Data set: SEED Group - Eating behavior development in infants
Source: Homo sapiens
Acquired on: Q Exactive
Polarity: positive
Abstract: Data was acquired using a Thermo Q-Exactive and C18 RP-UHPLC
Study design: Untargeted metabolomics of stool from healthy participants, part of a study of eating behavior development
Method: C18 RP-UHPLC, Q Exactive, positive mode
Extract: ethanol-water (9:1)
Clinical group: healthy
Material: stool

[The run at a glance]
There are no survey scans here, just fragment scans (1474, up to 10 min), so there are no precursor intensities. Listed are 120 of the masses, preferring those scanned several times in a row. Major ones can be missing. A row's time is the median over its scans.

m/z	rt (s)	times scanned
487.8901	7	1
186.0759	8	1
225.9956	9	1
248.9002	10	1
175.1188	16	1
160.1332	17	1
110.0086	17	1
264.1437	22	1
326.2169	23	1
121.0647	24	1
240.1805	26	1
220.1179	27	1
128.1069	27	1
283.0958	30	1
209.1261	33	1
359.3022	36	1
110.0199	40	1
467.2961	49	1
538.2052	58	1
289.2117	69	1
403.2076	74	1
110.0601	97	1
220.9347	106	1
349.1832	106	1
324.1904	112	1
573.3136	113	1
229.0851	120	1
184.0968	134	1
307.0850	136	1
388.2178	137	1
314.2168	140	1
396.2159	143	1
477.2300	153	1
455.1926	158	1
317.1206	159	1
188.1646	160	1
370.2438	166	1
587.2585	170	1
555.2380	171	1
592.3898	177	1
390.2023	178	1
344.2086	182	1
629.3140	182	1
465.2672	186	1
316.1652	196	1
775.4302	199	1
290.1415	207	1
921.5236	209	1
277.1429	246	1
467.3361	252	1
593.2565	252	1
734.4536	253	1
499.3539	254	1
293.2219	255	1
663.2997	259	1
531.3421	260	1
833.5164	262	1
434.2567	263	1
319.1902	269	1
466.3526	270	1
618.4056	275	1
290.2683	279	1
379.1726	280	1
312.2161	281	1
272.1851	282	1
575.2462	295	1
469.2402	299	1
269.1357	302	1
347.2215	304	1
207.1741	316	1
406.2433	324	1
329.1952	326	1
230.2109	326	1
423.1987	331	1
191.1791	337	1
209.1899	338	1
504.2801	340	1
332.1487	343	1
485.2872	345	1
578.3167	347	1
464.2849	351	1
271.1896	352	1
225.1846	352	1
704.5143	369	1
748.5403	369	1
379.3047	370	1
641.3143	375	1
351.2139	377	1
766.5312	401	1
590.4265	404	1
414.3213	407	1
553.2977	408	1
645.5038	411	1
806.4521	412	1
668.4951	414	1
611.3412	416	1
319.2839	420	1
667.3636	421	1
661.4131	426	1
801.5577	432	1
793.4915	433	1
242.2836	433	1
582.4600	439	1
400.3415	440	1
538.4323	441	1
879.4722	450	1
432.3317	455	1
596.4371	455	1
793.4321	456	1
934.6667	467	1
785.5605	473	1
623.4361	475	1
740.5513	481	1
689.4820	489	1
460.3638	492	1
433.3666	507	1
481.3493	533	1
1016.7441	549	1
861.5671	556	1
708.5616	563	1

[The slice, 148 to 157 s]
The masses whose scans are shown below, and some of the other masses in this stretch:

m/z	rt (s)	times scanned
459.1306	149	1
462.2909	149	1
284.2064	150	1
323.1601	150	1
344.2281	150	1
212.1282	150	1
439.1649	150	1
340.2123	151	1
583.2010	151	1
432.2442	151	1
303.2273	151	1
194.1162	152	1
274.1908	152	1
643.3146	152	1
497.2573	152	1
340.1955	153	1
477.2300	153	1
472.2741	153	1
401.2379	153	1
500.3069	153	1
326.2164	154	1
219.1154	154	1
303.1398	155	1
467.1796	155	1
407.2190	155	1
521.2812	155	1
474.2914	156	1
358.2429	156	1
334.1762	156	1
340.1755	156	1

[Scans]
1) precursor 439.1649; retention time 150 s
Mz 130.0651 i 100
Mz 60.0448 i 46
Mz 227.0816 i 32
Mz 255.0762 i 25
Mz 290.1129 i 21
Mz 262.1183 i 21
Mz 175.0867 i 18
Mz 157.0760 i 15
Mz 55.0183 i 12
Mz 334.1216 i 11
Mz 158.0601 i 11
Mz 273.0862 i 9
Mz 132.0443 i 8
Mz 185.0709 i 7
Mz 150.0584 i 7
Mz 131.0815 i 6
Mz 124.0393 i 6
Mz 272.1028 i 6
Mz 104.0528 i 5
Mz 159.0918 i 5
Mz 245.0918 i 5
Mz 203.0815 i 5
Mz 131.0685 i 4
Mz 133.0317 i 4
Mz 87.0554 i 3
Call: C19H27N4O6S+; most likely C19H26N4O6S as [M+H]+. No structure assigned. Estimated probability 0.92. Class: Carboxylic acids and derivatives.
Peaks:
55.0183 = C3H3O+
60.0448 = C2H6NO+
104.0528 = C4H10NS+
124.0393 = C6H6NO2+
130.0651 = C9H8N+
131.0815 = C5H11N2O2+
132.0443 = C8H6NO+
150.0584 = C5H12NO2S+
157.0760 = C10H9N2+
158.0601 = C10H8NO+
159.0918 = C10H11N2+
175.0867 = C10H11N2O+
203.0815 = C11H11N2O2+
262.1183 = C13H16N3O3+
272.1028 = C14H14N3O3+
290.1129 = C14H16N3O4+
334.1216 = C16H20N3O3S+
Candidates for C19H26N4O6S [M+H]+, with the chance of each:
CSCCC(NC(=O)C(CC1(O)C=Nc2ccccc21)NC(=O)C(N)CO)C(=O)O (in silico) (12%)
not listed (88%)

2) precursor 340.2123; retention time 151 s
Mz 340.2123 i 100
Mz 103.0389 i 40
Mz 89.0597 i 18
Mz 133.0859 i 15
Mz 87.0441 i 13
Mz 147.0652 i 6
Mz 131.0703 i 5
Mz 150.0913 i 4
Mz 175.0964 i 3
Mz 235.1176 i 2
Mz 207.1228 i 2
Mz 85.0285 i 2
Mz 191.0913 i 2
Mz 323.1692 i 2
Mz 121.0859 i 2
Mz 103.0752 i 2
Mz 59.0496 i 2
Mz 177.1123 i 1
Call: Tentative formulas, best first: C18H30NO5+, score 0.64. Assuming C18H30NO5+: peaks explained: 207.1228 C9H19O5+, 191.0913 C8H15O5+, 175.0964 C8H15O4+, 150.0913 C9H12NO+, 147.0652 C6H11O4+, 131.0703 C6H11O3+, 121.0859 C5H13O3+, 103.0752 C5H11O2+, 103.0389 C4H7O3+, 87.0441 C4H7O2+, 85.0285 C4H5O2+, 59.0496 C3H7O+.

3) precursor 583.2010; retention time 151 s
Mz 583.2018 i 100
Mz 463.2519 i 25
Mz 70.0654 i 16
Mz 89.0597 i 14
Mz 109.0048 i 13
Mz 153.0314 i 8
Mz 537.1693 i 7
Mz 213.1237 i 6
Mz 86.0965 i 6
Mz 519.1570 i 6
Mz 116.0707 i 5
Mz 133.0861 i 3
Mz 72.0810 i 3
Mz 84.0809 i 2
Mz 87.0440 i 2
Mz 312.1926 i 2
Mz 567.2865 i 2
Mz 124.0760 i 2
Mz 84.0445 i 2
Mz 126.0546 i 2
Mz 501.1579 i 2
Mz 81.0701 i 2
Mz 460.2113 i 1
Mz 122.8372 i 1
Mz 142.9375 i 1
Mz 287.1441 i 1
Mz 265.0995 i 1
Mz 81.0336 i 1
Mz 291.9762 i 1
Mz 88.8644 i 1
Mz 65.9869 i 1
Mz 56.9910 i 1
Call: Fragments with one fitting formula: 124.0760 C7H10NO+, 116.0707 C5H10NO2+, 89.0597 C4H9O2+, 87.0440 C4H7O2+, 86.0965 C5H12N+, 84.0809 C5H10N+, 84.0445 C4H6NO+, 81.0701 C6H9+, 81.0336 C5H5O+, 72.0810 C4H10N+, 70.0654 C4H8N+.

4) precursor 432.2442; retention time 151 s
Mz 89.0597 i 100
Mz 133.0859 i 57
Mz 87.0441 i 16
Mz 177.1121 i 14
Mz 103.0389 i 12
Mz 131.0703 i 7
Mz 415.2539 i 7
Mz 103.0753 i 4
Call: Best ion formula, uncertain: C17H38NO11+. Estimated probability 0.69.
Peaks:
87.0441 = C4H7O2+
89.0597 = C4H9O2+
103.0389 = C4H7O3+
131.0703 = C6H11O3+
177.1121 = C8H17O4+
Candidates for C17H34O11 [M+NH4]+, with the chance of each:
O=C(O)OCCOCCOCCOCCOCCOCCOCCOCCO (49%)
not listed (51%)

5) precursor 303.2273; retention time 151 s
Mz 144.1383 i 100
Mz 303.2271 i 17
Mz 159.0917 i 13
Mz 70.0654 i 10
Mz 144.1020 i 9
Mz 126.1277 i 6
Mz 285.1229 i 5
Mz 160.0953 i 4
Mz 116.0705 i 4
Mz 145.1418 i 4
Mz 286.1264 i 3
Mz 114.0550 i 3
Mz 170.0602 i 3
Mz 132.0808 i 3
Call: C15H31N2O4+; most likely C15H30N2O4 as [M+H]+. No structure assigned. Estimated probability 0.99. Class: Carboxylic acids and derivatives.
Peaks:
70.0654 = C4H8N+
126.1277 = C8H16N+
144.1020 = C7H14NO2+
144.1383 = C8H18NO+
159.0917 = C10H11N2+
303.2271 = C15H31N2O4+ precursor

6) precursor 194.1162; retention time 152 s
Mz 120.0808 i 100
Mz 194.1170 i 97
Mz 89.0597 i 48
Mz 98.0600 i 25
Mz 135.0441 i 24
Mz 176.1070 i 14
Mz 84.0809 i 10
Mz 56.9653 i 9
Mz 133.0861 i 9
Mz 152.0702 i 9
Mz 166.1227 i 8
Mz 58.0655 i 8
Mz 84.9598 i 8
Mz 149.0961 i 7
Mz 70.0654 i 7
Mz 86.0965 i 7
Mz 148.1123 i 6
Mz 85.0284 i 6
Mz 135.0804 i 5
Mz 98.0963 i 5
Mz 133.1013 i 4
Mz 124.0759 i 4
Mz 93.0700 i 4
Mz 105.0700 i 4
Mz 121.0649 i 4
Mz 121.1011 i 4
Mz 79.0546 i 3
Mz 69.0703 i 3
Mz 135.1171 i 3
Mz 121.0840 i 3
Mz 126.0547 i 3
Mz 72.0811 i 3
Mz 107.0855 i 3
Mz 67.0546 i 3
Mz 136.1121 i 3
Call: Mass differences fit H2O to 176.1070. Fragments with one fitting formula: 166.1227 C10H16NO+, 149.0961 C10H13O+, 148.1123 C10H14N+, 120.0808 C8H10N+, 98.0600 C5H8NO+, 89.0597 C4H9O2+, 86.0965 C5H12N+, 85.0284 C4H5O2+, 84.0809 C5H10N+, 70.0654 C4H8N+, 58.0655 C3H8N+.

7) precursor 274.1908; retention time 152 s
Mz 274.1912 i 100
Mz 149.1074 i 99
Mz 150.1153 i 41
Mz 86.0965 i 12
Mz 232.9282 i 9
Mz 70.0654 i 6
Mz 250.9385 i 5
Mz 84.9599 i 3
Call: Best ion formula, uncertain: C16H24N3O+. Another ion of the same compound would help confirm this. Estimated probability 0.59.
Peaks:
70.0654 = C4H8N+
86.0965 = C5H12N+
149.1074 = C9H13N2+
150.1153 = C9H14N2+•
274.1912 = C16H24N3O+ precursor

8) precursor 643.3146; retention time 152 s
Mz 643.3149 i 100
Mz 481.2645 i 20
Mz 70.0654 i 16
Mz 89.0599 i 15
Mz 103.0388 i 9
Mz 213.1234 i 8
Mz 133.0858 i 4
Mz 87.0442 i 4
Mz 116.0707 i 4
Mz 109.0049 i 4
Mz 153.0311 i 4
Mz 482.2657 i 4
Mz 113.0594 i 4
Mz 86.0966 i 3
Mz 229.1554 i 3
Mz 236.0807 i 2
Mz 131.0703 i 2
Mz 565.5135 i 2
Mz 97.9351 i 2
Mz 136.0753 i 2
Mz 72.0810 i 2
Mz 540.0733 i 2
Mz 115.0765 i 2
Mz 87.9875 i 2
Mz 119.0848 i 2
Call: Fragments with one fitting formula: 131.0703 C6H11O3+, 116.0707 C5H10NO2+, 113.0594 C6H9O2+, 103.0388 C4H7O3+, 89.0599 C4H9O2+, 87.0442 C4H7O2+, 86.0966 C5H12N+, 72.0810 C4H10N+, 70.0654 C4H8N+.

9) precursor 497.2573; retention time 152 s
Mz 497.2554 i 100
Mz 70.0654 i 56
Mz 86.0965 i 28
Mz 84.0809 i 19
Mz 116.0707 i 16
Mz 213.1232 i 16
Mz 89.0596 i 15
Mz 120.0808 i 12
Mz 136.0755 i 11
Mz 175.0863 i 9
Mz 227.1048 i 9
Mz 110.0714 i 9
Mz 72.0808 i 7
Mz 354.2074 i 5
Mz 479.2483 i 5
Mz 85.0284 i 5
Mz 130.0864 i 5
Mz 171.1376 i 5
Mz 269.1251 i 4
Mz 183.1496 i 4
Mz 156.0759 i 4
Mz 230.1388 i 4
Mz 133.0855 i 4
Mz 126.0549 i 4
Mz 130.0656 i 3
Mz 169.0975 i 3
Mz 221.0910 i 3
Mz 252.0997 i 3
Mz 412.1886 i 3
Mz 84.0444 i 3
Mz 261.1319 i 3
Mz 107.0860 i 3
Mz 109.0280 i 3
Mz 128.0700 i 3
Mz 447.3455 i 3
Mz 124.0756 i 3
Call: Fragments with one fitting formula: 169.0975 C8H13N2O2+, 136.0755 C8H10NO+, 130.0864 C6H12NO2+, 130.0656 C9H8N+, 126.0549 C6H8NO2+, 120.0808 C8H10N+, 116.0707 C5H10NO2+, 110.0714 C5H8N3+, 89.0596 C4H9O2+, 86.0965 C5H12N+, 85.0284 C4H5O2+, 84.0809 C5H10N+, 84.0444 C4H6NO+, 72.0808 C4H10N+, 70.0654 C4H8N+. Tentative formulas, best first: C27H37N4O3S+, score 0.14.

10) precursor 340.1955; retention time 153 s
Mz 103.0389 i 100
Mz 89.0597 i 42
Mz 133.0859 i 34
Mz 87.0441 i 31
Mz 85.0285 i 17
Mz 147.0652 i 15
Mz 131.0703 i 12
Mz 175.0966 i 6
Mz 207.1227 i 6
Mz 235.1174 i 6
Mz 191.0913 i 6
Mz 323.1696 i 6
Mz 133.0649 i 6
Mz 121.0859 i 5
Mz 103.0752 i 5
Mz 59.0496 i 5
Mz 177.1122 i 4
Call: Tentatively 1,4,7,10,13,16,19-heptaoxacyclohenicosan-2-one, O=C1COCCOCCOCCOCCOCCOCCO1 (C14H26O8, [M+NH4]+). Estimated probability 0.64.
Peaks:
59.0496 = C3H7O+
85.0285 = C4H5O2+
87.0441 = C4H7O2+
89.0597 = C4H9O2+
103.0389 = C4H7O3+
103.0752 = C5H11O2+
121.0859 = C5H13O3+
131.0703 = C6H11O3+
133.0649 = C9H9O+
147.0652 = C6H11O4+
175.0966 = C8H15O4+
191.0913 = C8H15O5+
207.1227 = C9H19O5+
235.1174 = C10H19O6+
323.1696 = C14H27O8+ (loss of NH3)
Candidates for C14H26O8 [M+NH4]+, with the chance of each:
1,4,7,10,13,16,19-heptaoxacyclohenicosan-2-one, O=C1COCCOCCOCCOCCOCCOCCO1 (64%)
not listed (36%)

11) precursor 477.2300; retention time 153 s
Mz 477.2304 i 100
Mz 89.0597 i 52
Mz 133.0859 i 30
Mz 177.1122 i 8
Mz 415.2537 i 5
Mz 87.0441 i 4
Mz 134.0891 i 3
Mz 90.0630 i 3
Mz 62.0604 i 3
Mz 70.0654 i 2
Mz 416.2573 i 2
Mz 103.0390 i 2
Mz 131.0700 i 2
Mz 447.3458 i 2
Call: Best ion formula, uncertain: C21H34N4NaO7+. Another ion of the same compound would help confirm this. Estimated probability 0.73.
Peaks:
62.0604 = C2H8NO+
70.0654 = C4H8N+
87.0441 = C4H7O2+
89.0597 = C4H9O2+
177.1122 = C8H17O4+
477.2304 = C21H34N4NaO7+ precursor

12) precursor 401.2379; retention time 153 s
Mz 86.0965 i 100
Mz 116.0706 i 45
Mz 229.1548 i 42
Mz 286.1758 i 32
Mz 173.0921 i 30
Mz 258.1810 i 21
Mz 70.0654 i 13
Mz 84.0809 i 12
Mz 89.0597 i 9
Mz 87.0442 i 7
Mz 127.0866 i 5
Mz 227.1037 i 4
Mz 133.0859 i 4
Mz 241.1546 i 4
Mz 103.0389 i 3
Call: Fragments with one fitting formula: 173.0921 C7H13N2O3+, 127.0866 C6H11N2O+, 116.0706 C5H10NO2+, 89.0597 C4H9O2+, 87.0442 C4H7O2+, 86.0965 C5H12N+, 84.0809 C5H10N+, 70.0654 C4H8N+.

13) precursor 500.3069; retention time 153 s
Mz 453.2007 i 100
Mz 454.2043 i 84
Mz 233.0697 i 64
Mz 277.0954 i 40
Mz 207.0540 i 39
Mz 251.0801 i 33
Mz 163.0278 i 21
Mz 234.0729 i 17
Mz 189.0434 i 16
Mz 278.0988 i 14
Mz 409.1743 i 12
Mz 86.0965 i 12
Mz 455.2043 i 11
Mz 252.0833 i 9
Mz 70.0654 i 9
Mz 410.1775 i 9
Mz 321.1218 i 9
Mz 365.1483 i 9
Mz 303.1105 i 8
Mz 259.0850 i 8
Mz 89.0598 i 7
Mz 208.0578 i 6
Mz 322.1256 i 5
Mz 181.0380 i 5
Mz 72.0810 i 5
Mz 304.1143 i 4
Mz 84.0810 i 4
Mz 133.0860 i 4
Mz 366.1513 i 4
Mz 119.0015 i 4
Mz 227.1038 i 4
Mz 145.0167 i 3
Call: Best ion formula, uncertain: C23H42N5O7+. This scan alone may not settle the call. Much of the strong signal is not assigned to this ion.

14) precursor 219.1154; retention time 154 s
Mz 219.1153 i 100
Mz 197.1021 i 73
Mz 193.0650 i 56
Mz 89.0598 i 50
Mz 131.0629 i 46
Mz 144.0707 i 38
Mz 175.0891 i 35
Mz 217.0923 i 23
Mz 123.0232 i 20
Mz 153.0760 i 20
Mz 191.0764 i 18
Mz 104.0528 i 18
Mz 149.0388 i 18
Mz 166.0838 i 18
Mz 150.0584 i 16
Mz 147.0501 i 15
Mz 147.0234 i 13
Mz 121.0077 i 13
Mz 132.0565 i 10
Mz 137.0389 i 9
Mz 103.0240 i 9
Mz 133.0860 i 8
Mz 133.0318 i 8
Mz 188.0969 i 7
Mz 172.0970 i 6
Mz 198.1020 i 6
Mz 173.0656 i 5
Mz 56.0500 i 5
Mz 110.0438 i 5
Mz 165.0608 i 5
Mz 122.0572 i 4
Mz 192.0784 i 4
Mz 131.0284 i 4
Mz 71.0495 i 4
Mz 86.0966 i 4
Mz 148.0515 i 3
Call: Fragments with one fitting formula: 89.0598 C4H9O2+, 71.0495 C4H7O+, 56.0500 C3H6N+.

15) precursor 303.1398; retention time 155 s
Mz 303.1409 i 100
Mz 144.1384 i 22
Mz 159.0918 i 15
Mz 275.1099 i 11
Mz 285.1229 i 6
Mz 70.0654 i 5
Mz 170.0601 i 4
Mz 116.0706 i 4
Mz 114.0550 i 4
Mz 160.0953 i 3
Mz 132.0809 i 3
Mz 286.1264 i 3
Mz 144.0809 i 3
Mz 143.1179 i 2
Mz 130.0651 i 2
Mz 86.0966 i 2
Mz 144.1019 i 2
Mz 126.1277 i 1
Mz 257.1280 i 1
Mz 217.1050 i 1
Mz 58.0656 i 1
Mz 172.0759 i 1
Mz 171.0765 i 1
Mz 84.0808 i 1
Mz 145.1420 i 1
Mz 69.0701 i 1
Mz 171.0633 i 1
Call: Mass differences fit C2H4 to 275.1099. Fragments with one fitting formula: 86.0966 C5H12N+, 70.0654 C4H8N+.

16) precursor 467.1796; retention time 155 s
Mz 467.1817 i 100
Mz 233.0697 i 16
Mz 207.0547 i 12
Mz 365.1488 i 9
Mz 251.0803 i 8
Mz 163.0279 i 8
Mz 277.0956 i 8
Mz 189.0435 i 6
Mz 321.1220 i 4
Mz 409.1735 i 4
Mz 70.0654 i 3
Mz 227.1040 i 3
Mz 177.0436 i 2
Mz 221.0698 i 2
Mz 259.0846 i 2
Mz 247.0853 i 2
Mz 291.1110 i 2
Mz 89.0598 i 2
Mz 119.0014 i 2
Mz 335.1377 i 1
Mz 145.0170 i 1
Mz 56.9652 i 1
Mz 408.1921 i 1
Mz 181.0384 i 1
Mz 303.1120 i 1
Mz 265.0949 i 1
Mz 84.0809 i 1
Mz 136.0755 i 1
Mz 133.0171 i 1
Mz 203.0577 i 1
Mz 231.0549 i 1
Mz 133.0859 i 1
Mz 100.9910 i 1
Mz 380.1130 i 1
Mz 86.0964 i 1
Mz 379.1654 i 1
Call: Mass differences fit C6H10O4 to 321.1220. Fragments with one fitting formula: 136.0755 C8H10NO+, 89.0598 C4H9O2+, 86.0964 C5H12N+, 84.0809 C5H10N+, 70.0654 C4H8N+.

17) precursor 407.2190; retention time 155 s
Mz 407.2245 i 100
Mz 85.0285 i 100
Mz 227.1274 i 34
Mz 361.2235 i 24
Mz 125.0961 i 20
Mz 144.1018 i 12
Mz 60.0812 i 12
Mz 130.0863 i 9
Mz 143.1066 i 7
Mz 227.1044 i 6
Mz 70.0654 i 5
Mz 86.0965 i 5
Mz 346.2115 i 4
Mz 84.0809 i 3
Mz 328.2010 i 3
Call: Fragments with one fitting formula: 144.1018 C7H14NO2+, 143.1066 C8H15O2+, 130.0863 C6H12NO2+, 125.0961 C8H13O+, 86.0965 C5H12N+, 85.0285 C4H5O2+, 70.0654 C4H8N+, 60.0812 C3H10N+.

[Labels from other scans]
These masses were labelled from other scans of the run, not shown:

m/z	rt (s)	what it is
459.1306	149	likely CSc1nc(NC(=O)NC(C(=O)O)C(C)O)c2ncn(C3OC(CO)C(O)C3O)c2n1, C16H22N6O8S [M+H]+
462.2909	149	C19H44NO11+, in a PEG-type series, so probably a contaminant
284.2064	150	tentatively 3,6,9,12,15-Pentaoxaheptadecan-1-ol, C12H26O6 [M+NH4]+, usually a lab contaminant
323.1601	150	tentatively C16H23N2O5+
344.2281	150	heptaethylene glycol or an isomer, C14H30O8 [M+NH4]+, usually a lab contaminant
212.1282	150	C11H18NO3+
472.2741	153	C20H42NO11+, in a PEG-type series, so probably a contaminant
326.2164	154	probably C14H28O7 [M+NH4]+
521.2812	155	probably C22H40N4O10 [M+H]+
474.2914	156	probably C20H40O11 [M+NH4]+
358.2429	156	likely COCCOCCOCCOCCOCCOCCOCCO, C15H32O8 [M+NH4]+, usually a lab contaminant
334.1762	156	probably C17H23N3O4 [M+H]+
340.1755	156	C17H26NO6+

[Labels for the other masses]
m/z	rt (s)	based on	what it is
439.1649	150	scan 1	probably C19H26N4O6S [M+H]+
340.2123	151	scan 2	unknown
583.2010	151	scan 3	unknown
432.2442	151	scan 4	tentatively C17H38NO11+
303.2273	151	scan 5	probably C15H30N2O4 [M+H]+
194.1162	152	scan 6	unknown
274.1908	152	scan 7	tentatively C16H24N3O+
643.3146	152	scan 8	unknown
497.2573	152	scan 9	unknown
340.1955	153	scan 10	tentatively 1,4,7,10,13,16,19-heptaoxacyclohenicosan-2-one, C14H26O8 [M+NH4]+, usually a lab contaminant
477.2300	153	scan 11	tentatively C21H34N4NaO7+
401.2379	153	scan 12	unknown
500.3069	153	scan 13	tentatively C23H42N5O7+ (the spectrum may be mixed)
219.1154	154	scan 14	unknown
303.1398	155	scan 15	unknown
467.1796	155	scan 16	unknown
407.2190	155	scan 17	unknown